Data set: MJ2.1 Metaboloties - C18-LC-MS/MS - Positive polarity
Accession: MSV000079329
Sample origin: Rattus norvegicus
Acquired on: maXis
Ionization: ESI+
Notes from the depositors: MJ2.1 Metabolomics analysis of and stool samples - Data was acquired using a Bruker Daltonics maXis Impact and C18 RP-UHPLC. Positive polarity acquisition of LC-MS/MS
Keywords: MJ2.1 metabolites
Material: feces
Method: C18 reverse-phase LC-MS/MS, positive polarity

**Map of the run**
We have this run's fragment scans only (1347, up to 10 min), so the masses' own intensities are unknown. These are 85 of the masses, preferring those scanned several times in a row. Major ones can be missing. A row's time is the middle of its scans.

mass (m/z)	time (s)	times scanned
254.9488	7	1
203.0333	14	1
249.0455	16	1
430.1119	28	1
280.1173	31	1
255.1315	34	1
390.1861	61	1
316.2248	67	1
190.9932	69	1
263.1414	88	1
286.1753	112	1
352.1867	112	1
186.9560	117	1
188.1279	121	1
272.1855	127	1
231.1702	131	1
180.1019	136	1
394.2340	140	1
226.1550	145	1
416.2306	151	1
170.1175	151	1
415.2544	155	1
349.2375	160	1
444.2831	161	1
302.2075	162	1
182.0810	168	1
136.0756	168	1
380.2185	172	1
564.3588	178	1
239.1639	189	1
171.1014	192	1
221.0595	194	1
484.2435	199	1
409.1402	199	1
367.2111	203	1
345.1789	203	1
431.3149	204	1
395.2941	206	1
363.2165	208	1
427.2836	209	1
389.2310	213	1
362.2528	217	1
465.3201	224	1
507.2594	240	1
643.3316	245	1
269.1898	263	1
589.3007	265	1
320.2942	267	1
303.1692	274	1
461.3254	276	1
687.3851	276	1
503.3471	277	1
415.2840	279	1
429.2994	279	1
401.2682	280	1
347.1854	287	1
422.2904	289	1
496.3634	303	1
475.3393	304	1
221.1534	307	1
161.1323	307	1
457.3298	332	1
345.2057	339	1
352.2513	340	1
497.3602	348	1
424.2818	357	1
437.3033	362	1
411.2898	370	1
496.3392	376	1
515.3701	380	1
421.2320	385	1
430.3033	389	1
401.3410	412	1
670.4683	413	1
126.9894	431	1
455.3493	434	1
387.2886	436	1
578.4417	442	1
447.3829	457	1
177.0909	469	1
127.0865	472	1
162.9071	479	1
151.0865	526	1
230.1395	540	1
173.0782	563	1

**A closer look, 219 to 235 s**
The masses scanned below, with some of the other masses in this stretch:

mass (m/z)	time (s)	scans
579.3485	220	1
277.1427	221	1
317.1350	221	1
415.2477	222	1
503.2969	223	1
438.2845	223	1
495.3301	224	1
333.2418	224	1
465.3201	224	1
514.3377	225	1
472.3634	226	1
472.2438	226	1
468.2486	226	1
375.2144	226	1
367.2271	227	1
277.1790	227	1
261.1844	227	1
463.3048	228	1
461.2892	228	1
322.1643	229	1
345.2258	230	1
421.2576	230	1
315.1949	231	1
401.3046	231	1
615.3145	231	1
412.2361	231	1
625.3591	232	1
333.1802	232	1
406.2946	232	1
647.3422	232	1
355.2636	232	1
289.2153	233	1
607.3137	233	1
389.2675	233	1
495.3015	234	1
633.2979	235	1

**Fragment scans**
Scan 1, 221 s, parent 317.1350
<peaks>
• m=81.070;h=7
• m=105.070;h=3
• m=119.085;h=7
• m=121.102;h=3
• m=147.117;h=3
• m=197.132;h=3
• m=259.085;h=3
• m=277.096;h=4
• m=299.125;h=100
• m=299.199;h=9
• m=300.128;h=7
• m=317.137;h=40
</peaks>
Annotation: Likely formula C16H22O5 ([M+Na]+, ion C16H22NaO5+).
Peak formulas, by exact mass: 317.137 = C16H22NaO5+ (precursor); 299.125 = C16H20NaO4+ (loss of H2O); 119.085 = C9H11+ (loss of C7H11NaO5); 81.070 = C6H9+

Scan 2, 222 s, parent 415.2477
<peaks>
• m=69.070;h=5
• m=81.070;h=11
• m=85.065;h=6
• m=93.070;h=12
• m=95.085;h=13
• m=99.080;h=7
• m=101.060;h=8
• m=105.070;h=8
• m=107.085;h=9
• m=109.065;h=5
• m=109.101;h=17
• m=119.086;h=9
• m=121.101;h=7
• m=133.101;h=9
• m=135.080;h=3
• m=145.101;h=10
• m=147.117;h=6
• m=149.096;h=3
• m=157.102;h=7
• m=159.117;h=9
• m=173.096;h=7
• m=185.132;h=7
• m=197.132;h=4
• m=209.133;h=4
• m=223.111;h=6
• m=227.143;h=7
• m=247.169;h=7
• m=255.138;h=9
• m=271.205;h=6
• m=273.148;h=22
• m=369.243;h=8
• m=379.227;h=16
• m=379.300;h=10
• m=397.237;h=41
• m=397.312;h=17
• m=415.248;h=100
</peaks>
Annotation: Composition C25H35O5+; not identified further.
Peak formulas, by exact mass: 415.248 = C25H35O5+ (precursor); 397.237 = C25H33O4+ (loss of H2O); 379.227 = C25H31O3+ (loss of 2 H2O); 369.243 = C24H33O3+ (loss of CH2O2); 273.148 = C17H21O3+ (loss of C8H14O2); 271.205 = C19H27O+ (loss of C6H8O4); 255.138 = C17H19O2+ (loss of C8H16O3); 247.169 = C16H23O2+ (loss of C9H12O3); 227.143 = C16H19O+ (loss of C9H16O4); 223.111 = C16H15O+ (loss of C9H20O4); 209.133 = C16H17+; 197.132 = C15H17+; 185.132 = C14H17+; 173.096 = C12H13O+; 159.117 = C12H15+; 157.102 = C12H13+; 149.096 = C10H13O+; 147.117 = C11H15+; 145.101 = C11H13+; 135.080 = C9H11O+; 133.101 = C10H13+; 121.101 = C9H13+; 119.086 = C9H11+; 109.101 = C8H13+; 109.065 = C7H9O+; 107.085 = C8H11+; 105.070 = C8H9+; 101.060 = C5H9O2+; 99.080 = C6H11O+; 95.085 = C7H11+; 93.070 = C7H9+; 85.065 = C5H9O+; 81.070 = C6H9+; 69.070 = C5H9+

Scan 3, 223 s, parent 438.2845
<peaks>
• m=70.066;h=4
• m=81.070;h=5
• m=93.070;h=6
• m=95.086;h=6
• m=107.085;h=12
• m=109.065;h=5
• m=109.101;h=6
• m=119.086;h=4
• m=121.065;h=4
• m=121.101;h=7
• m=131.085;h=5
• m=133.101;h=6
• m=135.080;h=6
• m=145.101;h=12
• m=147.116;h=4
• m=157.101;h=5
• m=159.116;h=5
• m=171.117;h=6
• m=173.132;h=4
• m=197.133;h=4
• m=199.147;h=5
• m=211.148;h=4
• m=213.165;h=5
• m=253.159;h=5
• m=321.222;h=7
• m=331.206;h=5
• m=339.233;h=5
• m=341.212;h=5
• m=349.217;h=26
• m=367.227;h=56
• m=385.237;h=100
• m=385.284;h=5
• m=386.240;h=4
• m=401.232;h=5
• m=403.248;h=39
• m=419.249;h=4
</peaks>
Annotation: Likely formula C24H36O6 ([M+NH4]+, ion C24H40NO6+). Likely class: Steroids and steroid derivatives.
Peak formulas, by exact mass: 403.248 = C24H35O5+ (loss of H2O + NH3); 385.237 = C24H33O4+ (loss of 2 H2O + NH3); 367.227 = C24H31O3+; 349.217 = C24H29O2+; 341.212 = C22H29O3+; 339.233 = C23H31O2+; 321.222 = C23H29O+; 213.165 = C16H21+; 211.148 = C16H19+; 199.147 = C15H19+; 197.133 = C15H17+; 173.132 = C13H17+; 171.117 = C13H15+; 159.116 = C12H15+; 157.101 = C12H13+; 147.116 = C11H15+; 145.101 = C11H13+; 135.080 = C9H11O+; 133.101 = C10H13+; 131.085 = C10H11+; 121.101 = C9H13+; 121.065 = C8H9O+; 119.086 = C9H11+; 109.101 = C8H13+; 109.065 = C7H9O+; 107.085 = C8H11+; 95.086 = C7H11+; 93.070 = C7H9+; 81.070 = C6H9+

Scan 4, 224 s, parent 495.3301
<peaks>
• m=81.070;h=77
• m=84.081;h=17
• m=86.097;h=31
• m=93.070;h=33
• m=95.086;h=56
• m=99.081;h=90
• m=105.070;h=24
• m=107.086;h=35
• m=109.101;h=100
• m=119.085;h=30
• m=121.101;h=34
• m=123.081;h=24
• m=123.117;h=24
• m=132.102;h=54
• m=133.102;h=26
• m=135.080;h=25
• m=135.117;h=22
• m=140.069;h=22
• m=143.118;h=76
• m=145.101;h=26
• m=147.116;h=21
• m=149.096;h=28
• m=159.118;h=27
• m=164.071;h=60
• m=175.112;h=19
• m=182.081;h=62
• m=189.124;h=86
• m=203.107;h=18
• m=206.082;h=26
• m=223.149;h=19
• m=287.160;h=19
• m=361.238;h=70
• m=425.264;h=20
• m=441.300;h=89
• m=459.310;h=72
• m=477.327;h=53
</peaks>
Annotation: Precursor loses 2 H2O to 459.310, 3 H2O to 441.300. By mass alone: 149.096 C10H13O+, 147.116 C11H15+, 145.101 C11H13+, 143.118 C7H15N2O+, 135.117 C10H15+, 133.102 C10H13+, 123.117 C9H15+, 123.081 C8H11O+, 121.101 C9H13+, 119.085 C9H11+, 109.101 C8H13+, 107.086 C8H11+, 105.070 C8H9+, 99.081 C6H11O+, 95.086 C7H11+, 93.070 C7H9+, 86.097 C5H12N+, 84.081 C5H10N+, 81.070 C6H9+. Possible markers: 86.097 (leucine or isoleucine immonium), 84.081 (lysine or pipecolate immonium). Formula: undetermined. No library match.

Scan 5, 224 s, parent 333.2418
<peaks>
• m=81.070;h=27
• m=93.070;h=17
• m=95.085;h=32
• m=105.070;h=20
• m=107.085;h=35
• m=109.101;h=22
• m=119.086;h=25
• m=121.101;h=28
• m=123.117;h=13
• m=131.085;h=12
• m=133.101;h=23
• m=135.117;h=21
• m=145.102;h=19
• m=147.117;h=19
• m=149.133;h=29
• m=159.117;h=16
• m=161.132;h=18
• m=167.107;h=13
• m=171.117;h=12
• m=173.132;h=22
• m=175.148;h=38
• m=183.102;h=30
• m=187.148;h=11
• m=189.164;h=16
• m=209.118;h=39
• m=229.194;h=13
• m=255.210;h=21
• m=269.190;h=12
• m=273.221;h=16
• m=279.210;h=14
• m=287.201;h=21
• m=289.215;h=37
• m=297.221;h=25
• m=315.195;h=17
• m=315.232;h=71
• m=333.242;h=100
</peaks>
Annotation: Composition C21H33O3+; not identified further.
Peak formulas, by exact mass: 333.242 = C21H33O3+ (precursor); 315.232 = C21H31O2+ (loss of H2O); 297.221 = C21H29O+ (loss of 2 H2O); 289.215 = C19H29O2+ (loss of C2H4O); 287.201 = C19H27O2+ (loss of C2H6O); 279.210 = C21H27+ (loss of 3 H2O); 273.221 = C19H29O+ (loss of C2H4O2); 269.190 = C19H25O+; 255.210 = C19H27+ (loss of C2H6O3); 229.194 = C17H25+ (loss of C4H8O3); 209.118 = C12H17O3+ (loss of C9H16); 189.164 = C14H21+ (loss of C7H12O3); 187.148 = C14H19+ (loss of C7H14O3); 183.102 = C10H15O3+ (loss of C11H18); 175.148 = C13H19+ (loss of C8H14O3); 173.132 = C13H17+ (loss of C8H16O3); 171.117 = C13H15+ (loss of C8H18O3); 167.107 = C10H15O2+ (loss of C11H18O); 161.132 = C12H17+ (loss of C9H16O3); 159.117 = C12H15+ (loss of C9H18O3); 149.133 = C11H17+ (loss of C10H16O3); 147.117 = C11H15+ (loss of C10H18O3); 145.102 = C11H13+ (loss of C10H20O3); 135.117 = C10H15+ (loss of C11H18O3); 133.101 = C10H13+; 131.085 = C10H11+; 123.117 = C9H15+; 121.101 = C9H13+; 119.086 = C9H11+; 109.101 = C8H13+; 107.085 = C8H11+; 105.070 = C8H9+; 95.085 = C7H11+; 93.070 = C7H9+; 81.070 = C6H9+

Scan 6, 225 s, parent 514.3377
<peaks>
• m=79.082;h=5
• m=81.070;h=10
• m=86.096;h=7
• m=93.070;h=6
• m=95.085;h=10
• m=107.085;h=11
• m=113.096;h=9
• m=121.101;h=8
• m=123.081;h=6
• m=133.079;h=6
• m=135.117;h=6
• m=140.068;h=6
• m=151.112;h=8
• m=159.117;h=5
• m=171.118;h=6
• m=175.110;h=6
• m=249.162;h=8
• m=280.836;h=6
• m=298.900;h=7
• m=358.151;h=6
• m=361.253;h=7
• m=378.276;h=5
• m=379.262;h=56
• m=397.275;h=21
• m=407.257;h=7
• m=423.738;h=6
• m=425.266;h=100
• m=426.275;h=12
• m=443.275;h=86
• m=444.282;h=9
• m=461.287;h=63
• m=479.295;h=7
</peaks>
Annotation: Likely formula C27H44O8 ([M+NH4]+, ion C27H48NO8+).

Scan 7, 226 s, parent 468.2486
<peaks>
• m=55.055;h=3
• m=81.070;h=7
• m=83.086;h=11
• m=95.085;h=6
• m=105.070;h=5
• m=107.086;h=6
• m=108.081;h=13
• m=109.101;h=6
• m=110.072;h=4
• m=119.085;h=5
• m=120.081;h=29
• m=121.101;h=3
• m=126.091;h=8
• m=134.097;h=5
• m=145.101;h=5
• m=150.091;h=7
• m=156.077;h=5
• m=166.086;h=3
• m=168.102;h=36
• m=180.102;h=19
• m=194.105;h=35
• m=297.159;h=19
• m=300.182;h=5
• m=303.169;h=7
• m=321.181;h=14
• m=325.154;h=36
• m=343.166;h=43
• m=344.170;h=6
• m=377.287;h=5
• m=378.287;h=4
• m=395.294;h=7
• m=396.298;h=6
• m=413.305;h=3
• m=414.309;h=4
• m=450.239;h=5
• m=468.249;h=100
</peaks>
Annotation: Best ion formula, uncertain: C26H34N3O5+.
Peak formulas, by exact mass: 468.249 = C26H34N3O5+ (precursor); 450.239 = C26H32N3O4+ (loss of H2O); 343.166 = C19H23N2O4+ (loss of C7H11NO); 325.154 = C19H21N2O3+ (loss of C7H13NO2); 321.181 = C17H25N2O4+ (loss of C9H9NO); 303.169 = C17H23N2O3+ (loss of C9H11NO2); 300.182 = C15H26NO5+ (loss of C11H8N2); 297.159 = C18H21N2O2+ (loss of C8H13NO3); 194.105 = C10H14N2O2+•; 180.102 = C10H14NO2+; 168.102 = C9H14NO2+; 166.086 = C9H12NO2+; 156.077 = C6H10N3O2+; 150.091 = C9H12NO+; 145.101 = C11H13+; 134.097 = C9H12N+; 126.091 = C7H12NO+; 121.101 = C9H13+; 120.081 = C8H10N+; 119.085 = C9H11+; 110.072 = C5H8N3+; 109.101 = C8H13+; 108.081 = C7H10N+; 107.086 = C8H11+; 105.070 = C8H9+; 95.085 = C7H11+; 83.086 = C6H11+; 81.070 = C6H9+; 55.055 = C4H7+

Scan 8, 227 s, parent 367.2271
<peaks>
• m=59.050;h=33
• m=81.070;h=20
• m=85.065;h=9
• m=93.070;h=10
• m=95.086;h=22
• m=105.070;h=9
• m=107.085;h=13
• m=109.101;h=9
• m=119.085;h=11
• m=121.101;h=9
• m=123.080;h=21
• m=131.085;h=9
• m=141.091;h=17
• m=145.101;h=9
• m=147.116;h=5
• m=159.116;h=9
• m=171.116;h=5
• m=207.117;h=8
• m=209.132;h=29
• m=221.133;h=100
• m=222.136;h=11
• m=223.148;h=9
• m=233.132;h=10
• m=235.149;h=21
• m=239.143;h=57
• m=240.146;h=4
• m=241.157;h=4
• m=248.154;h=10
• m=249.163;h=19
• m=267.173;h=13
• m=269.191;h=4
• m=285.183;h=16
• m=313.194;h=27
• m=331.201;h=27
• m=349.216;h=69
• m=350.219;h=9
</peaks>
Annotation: Best ion formula, uncertain: C24H31O3+.
Peak formulas, by exact mass: 349.216 = C24H29O2+ (loss of H2O); 313.194 = C24H25+ (loss of 3 H2O); 269.191 = C19H25O+ (loss of C5H6O2); 267.173 = C19H23O+ (loss of C5H8O2); 249.163 = C19H21+ (loss of C5H10O3); 239.143 = C17H19O+ (loss of C7H12O2); 235.149 = C18H19+ (loss of C6H12O3); 233.132 = C18H17+ (loss of C6H14O3); 223.148 = C17H19+ (loss of C7H12O3); 221.133 = C17H17+ (loss of C7H14O3); 209.132 = C16H17+ (loss of C8H14O3); 207.117 = C16H15+ (loss of C8H16O3); 171.116 = C13H15+ (loss of C11H16O3); 159.116 = C12H15+; 147.116 = C11H15+; 145.101 = C11H13+; 141.091 = C8H13O2+; 131.085 = C10H11+; 123.080 = C8H11O+; 121.101 = C9H13+; 119.085 = C9H11+; 109.101 = C8H13+; 107.085 = C8H11+; 105.070 = C8H9+; 95.086 = C7H11+; 93.070 = C7H9+; 85.065 = C5H9O+; 81.070 = C6H9+; 59.050 = C3H7O+

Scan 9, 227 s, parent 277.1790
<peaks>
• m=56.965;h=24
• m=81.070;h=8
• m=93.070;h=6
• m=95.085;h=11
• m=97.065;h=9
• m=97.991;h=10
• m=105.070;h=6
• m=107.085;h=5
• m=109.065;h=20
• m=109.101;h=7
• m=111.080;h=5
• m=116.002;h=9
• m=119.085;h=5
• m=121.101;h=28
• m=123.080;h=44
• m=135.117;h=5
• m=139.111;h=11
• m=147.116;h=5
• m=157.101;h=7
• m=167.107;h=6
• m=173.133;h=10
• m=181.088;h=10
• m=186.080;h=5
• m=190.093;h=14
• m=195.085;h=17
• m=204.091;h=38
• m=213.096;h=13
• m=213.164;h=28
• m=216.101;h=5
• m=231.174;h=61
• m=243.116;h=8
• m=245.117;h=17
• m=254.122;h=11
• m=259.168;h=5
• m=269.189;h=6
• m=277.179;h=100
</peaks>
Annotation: Likely formula C17H24O3 ([M+H]+, ion C17H25O3+).
Ranked candidates for C17H24O3 [M+H]+: 13-Keto-8(14)-Podocarpen-18-oic acid, CC1(C(=O)O)CCCC2(C)C3CCC(=O)C=C3CCC12: 0.46; CC1(C(=O)O)CCC2C(CCC3=CC(=O)CCC32C)C1: 0.04; CC(C)=C1CC(C)(C(=O)O)C23CCCC12CC(=O)CC3: 0.03; not listed: 0.47
Peak formulas, by exact mass: 277.179 = C17H25O3+ (precursor); 259.168 = C17H23O2+ (loss of H2O); 231.174 = C16H23O+ (loss of CH2O2); 213.164 = C16H21+ (loss of CH2O2 + H2O); 173.133 = C13H17+ (loss of C4H8O3); 167.107 = C10H15O2+ (loss of C7H10O); 157.101 = C12H13+ (loss of C5H12O3); 147.116 = C11H15+ (loss of C6H10O3); 139.111 = C9H15O+ (loss of C8H10O2); 135.117 = C10H15+ (loss of C7H10O3); 123.080 = C8H11O+ (loss of C9H14O2); 121.101 = C9H13+ (loss of C8H12O3); 119.085 = C9H11+ (loss of C8H14O3); 111.080 = C7H11O+ (loss of C10H14O2); 109.101 = C8H13+ (loss of C9H12O3); 109.065 = C7H9O+ (loss of C10H16O2); 107.085 = C8H11+ (loss of C9H14O3); 105.070 = C8H9+ (loss of C9H16O3); 97.065 = C6H9O+ (loss of C11H16O2); 95.085 = C7H11+ (loss of C10H14O3); 93.070 = C7H9+ (loss of C10H16O3); 81.070 = C6H9+ (loss of C11H16O3)

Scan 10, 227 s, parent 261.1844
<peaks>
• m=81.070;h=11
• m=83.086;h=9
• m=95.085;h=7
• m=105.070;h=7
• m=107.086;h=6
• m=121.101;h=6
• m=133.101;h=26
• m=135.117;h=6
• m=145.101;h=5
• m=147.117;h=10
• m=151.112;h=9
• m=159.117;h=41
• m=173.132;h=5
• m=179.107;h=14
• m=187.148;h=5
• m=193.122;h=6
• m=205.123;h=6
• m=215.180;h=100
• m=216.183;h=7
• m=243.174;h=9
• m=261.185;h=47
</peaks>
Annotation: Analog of (5xi,9xi,13alpha)-Pimara-7,15-dien-18-oic acid (C=CC1(C)CCC2C(=CCC3C(C)(C(=O)O)CCCC23C)C1); mass difference -42.0470, -C3H6. 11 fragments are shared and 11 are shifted. Formula C17H24O2, [M+H]+. The formula is firmer than the structure.
Peak formulas, by exact mass: 261.185 = C17H25O2+ (precursor); 243.174 = C17H23O+ (loss of H2O); 215.180 = C16H23+ (loss of CH2O2); 205.123 = C13H17O2+ (loss of C4H8); 193.122 = C12H17O2+ (loss of C5H8); 187.148 = C14H19+ (loss of C3H6O2); 179.107 = C11H15O2+ (loss of C6H10); 173.132 = C13H17+ (loss of C4H8O2); 159.117 = C12H15+ (loss of C5H10O2); 151.112 = C10H15O+ (loss of C7H10O); 147.117 = C11H15+ (loss of C6H10O2); 145.101 = C11H13+ (loss of C6H12O2); 135.117 = C10H15+ (loss of C7H10O2); 133.101 = C10H13+ (loss of C7H12O2); 121.101 = C9H13+ (loss of C8H12O2); 107.086 = C8H11+ (loss of C9H14O2); 105.070 = C8H9+ (loss of C9H16O2); 95.085 = C7H11+ (loss of C10H14O2); 83.086 = C6H11+ (loss of C11H14O2); 81.070 = C6H9+ (loss of C11H16O2)

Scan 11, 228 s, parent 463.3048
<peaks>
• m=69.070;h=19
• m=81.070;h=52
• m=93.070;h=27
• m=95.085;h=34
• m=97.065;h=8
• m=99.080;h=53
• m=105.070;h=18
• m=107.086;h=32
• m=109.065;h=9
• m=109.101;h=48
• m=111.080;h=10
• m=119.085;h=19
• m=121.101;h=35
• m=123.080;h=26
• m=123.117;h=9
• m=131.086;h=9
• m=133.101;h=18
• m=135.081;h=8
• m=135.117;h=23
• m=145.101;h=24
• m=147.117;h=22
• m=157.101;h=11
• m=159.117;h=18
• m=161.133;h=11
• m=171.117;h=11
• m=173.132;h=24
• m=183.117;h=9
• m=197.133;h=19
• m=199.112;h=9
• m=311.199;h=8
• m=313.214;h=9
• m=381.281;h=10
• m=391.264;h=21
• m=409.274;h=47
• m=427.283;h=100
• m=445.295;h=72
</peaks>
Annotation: Composition C27H43O6+; not identified further.
Peak formulas, by exact mass: 445.295 = C27H41O5+ (loss of H2O); 427.283 = C27H39O4+ (loss of 2 H2O); 409.274 = C27H37O3+ (loss of 3 H2O); 391.264 = C27H35O2+; 199.112 = C14H15O+; 197.133 = C15H17+; 183.117 = C14H15+; 173.132 = C13H17+; 171.117 = C13H15+; 161.133 = C12H17+; 159.117 = C12H15+; 157.101 = C12H13+; 147.117 = C11H15+; 145.101 = C11H13+; 135.117 = C10H15+; 135.081 = C9H11O+; 133.101 = C10H13+; 131.086 = C10H11+; 123.117 = C9H15+; 123.080 = C8H11O+; 121.101 = C9H13+; 119.085 = C9H11+; 111.080 = C7H11O+; 109.101 = C8H13+; 109.065 = C7H9O+; 107.086 = C8H11+; 105.070 = C8H9+; 99.080 = C6H11O+; 97.065 = C6H9O+; 95.085 = C7H11+; 93.070 = C7H9+; 81.070 = C6H9+; 69.070 = C5H9+

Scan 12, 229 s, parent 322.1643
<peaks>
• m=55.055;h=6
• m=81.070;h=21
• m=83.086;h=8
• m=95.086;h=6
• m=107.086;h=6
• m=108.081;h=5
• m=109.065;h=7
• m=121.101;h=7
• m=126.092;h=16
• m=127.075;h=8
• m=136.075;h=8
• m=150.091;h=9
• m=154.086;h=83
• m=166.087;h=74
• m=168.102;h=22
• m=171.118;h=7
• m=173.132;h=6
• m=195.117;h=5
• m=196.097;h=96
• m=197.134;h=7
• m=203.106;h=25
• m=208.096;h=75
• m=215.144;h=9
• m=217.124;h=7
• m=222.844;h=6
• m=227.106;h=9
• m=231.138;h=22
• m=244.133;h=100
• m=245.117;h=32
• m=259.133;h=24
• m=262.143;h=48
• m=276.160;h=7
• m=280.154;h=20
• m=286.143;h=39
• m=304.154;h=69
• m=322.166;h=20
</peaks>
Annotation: Likely formula C17H23NO5 ([M+H]+, ion C17H24NO5+).
Peak formulas, by exact mass: 322.166 = C17H24NO5+ (precursor); 304.154 = C17H22NO4+ (loss of H2O); 286.143 = C17H20NO3+ (loss of 2 H2O); 280.154 = C15H22NO4+ (loss of C2H2O); 276.160 = C16H22NO3+ (loss of CH2O2); 262.143 = C15H20NO3+ (loss of C2H4O2); 259.133 = C16H19O3+ (loss of CH5NO2); 245.117 = C15H17O3+ (loss of C2H7NO2); 244.133 = C15H18NO2+ (loss of C2H6O3); 231.138 = C15H19O2+ (loss of C2H5NO3); 227.106 = C15H15O2+; 215.144 = C15H19O+ (loss of C2H5NO4); 208.096 = C11H14NO3+ (loss of C6H10O2); 203.106 = C13H15O2+ (loss of C4H9NO3); 196.097 = C10H14NO3+ (loss of C7H10O2); 195.117 = C15H15+; 173.132 = C13H17+ (loss of C4H7NO5); 171.118 = C13H15+ (loss of C4H9NO5); 168.102 = C9H14NO2+ (loss of C8H10O3); 166.087 = C9H12NO2+ (loss of C8H12O3); 154.086 = C8H12NO2+ (loss of C9H12O3); 150.091 = C9H12NO+ (loss of C8H12O4); 136.075 = C8H10NO+ (loss of C9H14O4); 127.075 = C7H11O2+ (loss of C10H13NO3); 126.092 = C7H12NO+ (loss of C10H12O4); 121.101 = C9H13+; 109.065 = C7H9O+; 108.081 = C7H10N+; 107.086 = C8H11+; 95.086 = C7H11+; 83.086 = C6H11+; 81.070 = C6H9+; 55.055 = C4H7+

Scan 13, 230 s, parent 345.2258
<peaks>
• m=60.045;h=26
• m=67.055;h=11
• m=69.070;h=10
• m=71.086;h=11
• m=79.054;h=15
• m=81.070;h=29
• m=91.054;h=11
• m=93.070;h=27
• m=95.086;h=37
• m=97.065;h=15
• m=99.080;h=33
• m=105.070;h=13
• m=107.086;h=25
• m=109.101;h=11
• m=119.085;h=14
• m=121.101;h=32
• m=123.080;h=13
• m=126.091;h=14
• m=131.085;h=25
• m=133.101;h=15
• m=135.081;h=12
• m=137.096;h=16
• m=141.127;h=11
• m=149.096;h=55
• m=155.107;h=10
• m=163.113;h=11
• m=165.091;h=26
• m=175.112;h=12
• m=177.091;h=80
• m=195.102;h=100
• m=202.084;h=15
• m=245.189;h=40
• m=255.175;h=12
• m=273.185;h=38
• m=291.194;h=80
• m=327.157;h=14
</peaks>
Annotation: Likely formula C18H32O6 ([M+H]+, ion C18H33O6+). Likely class: Fatty Acyls.
Peak formulas, by exact mass: 291.194 = C18H27O3+ (loss of 3 H2O); 273.185 = C18H25O2+; 255.175 = C18H23O+; 245.189 = C17H25O+; 177.091 = C11H13O2+; 175.112 = C12H15O+; 165.091 = C10H13O2+; 155.107 = C9H15O2+ (loss of C9H18O4); 149.096 = C10H13O+; 141.127 = C9H17O+; 137.096 = C9H13O+; 135.081 = C9H11O+; 133.101 = C10H13+; 131.085 = C10H11+; 123.080 = C8H11O+; 121.101 = C9H13+; 119.085 = C9H11+; 109.101 = C8H13+; 107.086 = C8H11+; 105.070 = C8H9+; 99.080 = C6H11O+; 97.065 = C6H9O+; 95.086 = C7H11+; 93.070 = C7H9+; 91.054 = C7H7+; 81.070 = C6H9+; 79.054 = C6H7+; 71.086 = C5H11+; 69.070 = C5H9+; 67.055 = C5H7+

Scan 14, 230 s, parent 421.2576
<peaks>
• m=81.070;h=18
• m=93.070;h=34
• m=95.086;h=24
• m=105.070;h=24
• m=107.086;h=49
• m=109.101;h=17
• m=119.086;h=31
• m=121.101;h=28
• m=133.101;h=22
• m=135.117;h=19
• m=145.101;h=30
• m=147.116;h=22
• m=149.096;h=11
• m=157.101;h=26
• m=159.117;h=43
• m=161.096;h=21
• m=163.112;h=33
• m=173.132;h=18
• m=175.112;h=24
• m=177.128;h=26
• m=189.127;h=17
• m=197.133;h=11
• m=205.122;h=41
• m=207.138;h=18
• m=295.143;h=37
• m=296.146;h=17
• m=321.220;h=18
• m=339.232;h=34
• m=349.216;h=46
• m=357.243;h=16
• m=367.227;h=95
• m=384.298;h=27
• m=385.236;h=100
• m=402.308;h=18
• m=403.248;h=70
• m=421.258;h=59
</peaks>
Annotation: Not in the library, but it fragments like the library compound (CC(CCC(=O)O)C1CCC2C3C(=O)C(O)C4CC(O)CCC4(C)C3CCC12C) offset by +13.9793 = +O -H2. (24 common, 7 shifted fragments) Ion C24H37O6+, neutral C24H36O6. The formula is firmer than the structure.
Peak formulas, by exact mass: 421.258 = C24H37O6+ (precursor); 403.248 = C24H35O5+ (loss of H2O); 385.236 = C24H33O4+ (loss of 2 H2O); 367.227 = C24H31O3+ (loss of 3 H2O); 357.243 = C23H33O3+ (loss of CH2O2 + H2O); 349.216 = C24H29O2+; 339.232 = C23H31O2+; 321.220 = C23H29O+; 197.133 = C15H17+; 177.128 = C12H17O+; 175.112 = C12H15O+; 173.132 = C13H17+; 163.112 = C11H15O+; 161.096 = C11H13O+; 159.117 = C12H15+; 157.101 = C12H13+; 149.096 = C10H13O+; 147.116 = C11H15+; 145.101 = C11H13+; 135.117 = C10H15+; 133.101 = C10H13+; 121.101 = C9H13+; 119.086 = C9H11+; 109.101 = C8H13+; 107.086 = C8H11+; 105.070 = C8H9+; 95.086 = C7H11+; 93.070 = C7H9+; 81.070 = C6H9+

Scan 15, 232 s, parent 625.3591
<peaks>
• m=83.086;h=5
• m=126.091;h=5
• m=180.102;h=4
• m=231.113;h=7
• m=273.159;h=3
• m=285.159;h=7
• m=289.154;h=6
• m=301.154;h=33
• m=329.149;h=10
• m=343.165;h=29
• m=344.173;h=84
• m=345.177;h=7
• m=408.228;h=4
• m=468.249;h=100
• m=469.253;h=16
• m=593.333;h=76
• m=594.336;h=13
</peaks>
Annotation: Likely formula C34H48N4O7 ([M+H]+, ion C34H49N4O7+). Likely class: Tetrapyrroles and derivatives.
Peak formulas, by exact mass: 593.333 = C33H45N4O6+ (loss of CH4O); 468.249 = C26H34N3O5+ (loss of C8H15NO2); 344.173 = C19H24N2O4+•; 343.165 = C19H23N2O4+; 329.149 = C18H21N2O4+; 301.154 = C17H21N2O3+; 289.154 = C16H21N2O3+; 285.159 = C17H21N2O2+; 231.113 = C13H15N2O2+; 180.102 = C10H14NO2+; 126.091 = C7H12NO+; 83.086 = C6H11+

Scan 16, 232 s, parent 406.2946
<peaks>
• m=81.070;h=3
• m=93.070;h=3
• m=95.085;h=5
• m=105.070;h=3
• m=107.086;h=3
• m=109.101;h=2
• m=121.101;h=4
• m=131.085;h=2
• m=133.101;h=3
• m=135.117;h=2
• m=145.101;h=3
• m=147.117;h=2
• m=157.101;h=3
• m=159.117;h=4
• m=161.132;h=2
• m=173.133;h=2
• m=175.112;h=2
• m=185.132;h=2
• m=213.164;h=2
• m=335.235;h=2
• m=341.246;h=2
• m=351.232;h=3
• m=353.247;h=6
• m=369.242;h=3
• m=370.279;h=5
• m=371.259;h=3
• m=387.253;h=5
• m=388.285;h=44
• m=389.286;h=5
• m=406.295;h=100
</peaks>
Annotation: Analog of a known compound (COC(=O)CCC(C)C1CCC2C3CC(=O)C4CC(O)CCC4(C)C3CCC12C); mass difference +0.9952, +N -CH. (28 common, 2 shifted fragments) That gives C24H39NO4 ([M+H]+). The formula is firmer than the structure.
Peak formulas, by exact mass: 406.295 = C24H40NO4+ (precursor); 388.285 = C24H38NO3+ (loss of H2O); 213.164 = C16H21+ (loss of C8H19NO4); 185.132 = C14H17+; 175.112 = C12H15O+; 173.133 = C13H17+; 161.132 = C12H17+; 159.117 = C12H15+; 157.101 = C12H13+; 147.117 = C11H15+; 145.101 = C11H13+; 135.117 = C10H15+; 133.101 = C10H13+; 131.085 = C10H11+; 121.101 = C9H13+; 109.101 = C8H13+; 107.086 = C8H11+; 105.070 = C8H9+; 95.085 = C7H11+; 93.070 = C7H9+; 81.070 = C6H9+

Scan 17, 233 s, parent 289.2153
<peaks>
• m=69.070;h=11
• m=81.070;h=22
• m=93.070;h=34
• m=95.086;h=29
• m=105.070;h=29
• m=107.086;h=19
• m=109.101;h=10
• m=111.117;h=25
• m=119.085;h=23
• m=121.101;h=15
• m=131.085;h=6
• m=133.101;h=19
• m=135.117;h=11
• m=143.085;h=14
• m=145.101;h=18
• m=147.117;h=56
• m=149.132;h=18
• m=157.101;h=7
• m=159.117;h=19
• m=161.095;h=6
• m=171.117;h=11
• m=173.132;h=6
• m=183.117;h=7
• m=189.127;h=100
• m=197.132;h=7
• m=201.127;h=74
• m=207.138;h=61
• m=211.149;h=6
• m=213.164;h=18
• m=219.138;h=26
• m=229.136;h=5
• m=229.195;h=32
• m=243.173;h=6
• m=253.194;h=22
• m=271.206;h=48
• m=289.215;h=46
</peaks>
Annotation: Composition C19H29O2+; not identified further.
Peak formulas, by exact mass: 289.215 = C19H29O2+ (precursor); 271.206 = C19H27O+ (loss of H2O); 253.194 = C19H25+ (loss of 2 H2O); 243.173 = C17H23O+ (loss of C2H6O); 229.195 = C17H25+ (loss of C2H4O2); 219.138 = C14H19O2+ (loss of C5H10); 213.164 = C16H21+ (loss of C3H8O2); 211.149 = C16H19+; 207.138 = C13H19O2+ (loss of C6H10); 201.127 = C14H17O+ (loss of C5H12O); 189.127 = C13H17O+ (loss of C6H12O); 173.132 = C13H17+ (loss of C6H12O2); 171.117 = C13H15+ (loss of C6H14O2); 161.095 = C11H13O+ (loss of C8H16O); 159.117 = C12H15+ (loss of C7H14O2); 157.101 = C12H13+ (loss of C7H16O2); 149.132 = C11H17+ (loss of C8H12O2); 147.117 = C11H15+ (loss of C8H14O2); 145.101 = C11H13+ (loss of C8H16O2); 143.085 = C11H11+ (loss of C8H18O2); 135.117 = C10H15+ (loss of C9H14O2); 133.101 = C10H13+ (loss of C9H16O2); 131.085 = C10H11+ (loss of C9H18O2); 121.101 = C9H13+ (loss of C10H16O2); 119.085 = C9H11+ (loss of C10H18O2); 111.117 = C8H15+ (loss of C11H14O2); 109.101 = C8H13+ (loss of C11H16O2); 107.086 = C8H11+ (loss of C11H18O2); 105.070 = C8H9+ (loss of C11H20O2); 95.086 = C7H11+ (loss of C12H18O2); 93.070 = C7H9+ (loss of C12H20O2); 81.070 = C6H9+; 69.070 = C5H9+

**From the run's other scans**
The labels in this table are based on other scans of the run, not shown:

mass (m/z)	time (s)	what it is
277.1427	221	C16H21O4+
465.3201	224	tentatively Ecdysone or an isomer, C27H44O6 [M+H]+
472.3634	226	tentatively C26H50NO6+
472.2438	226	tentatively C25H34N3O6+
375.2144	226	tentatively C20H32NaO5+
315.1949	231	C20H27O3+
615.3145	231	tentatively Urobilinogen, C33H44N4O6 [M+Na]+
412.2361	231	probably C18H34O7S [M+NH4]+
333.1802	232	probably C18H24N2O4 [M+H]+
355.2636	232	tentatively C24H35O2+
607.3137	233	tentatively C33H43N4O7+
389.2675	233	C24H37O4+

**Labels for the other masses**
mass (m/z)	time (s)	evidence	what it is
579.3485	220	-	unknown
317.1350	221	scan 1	probably C16H22O5 [M+Na]+
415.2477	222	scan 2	C25H35O5+
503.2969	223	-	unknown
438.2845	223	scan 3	probably C24H36O6 [M+NH4]+
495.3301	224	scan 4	unknown
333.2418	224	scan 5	C21H33O3+
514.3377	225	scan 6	probably C27H44O8 [M+NH4]+
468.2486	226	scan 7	tentatively C26H34N3O5+
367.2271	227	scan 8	tentatively C24H31O3+
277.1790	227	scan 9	probably C17H24O3 [M+H]+
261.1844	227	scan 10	probably C17H24O2 [M+H]+
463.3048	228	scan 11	C27H43O6+
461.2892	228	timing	probably [M+H-2H2O]+ of the molecule that gives 514.3377 (C27H44O8)
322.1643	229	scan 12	probably C17H23NO5 [M+H]+
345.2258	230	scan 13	probably C18H32O6 [M+H]+
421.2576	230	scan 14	C24H37O6+
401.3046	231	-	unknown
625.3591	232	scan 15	probably C34H48N4O7 [M+H]+
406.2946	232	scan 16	probably C24H39NO4 [M+H]+
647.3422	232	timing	probably [M+Na]+ of the molecule that gives 625.3591 (C34H48N4O7)
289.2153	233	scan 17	C19H29O2+
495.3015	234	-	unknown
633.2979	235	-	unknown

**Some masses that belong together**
- At 225 s, 2 masses probably come from one molecule, C27H44O8: 514.3377 [M+NH4]+ and 461.2892 [M+H-2H2O]+.
- At 232 s, 2 masses probably come from one molecule, C34H48N4O7: 625.3591 [M+H]+ and 647.3422 [M+Na]+.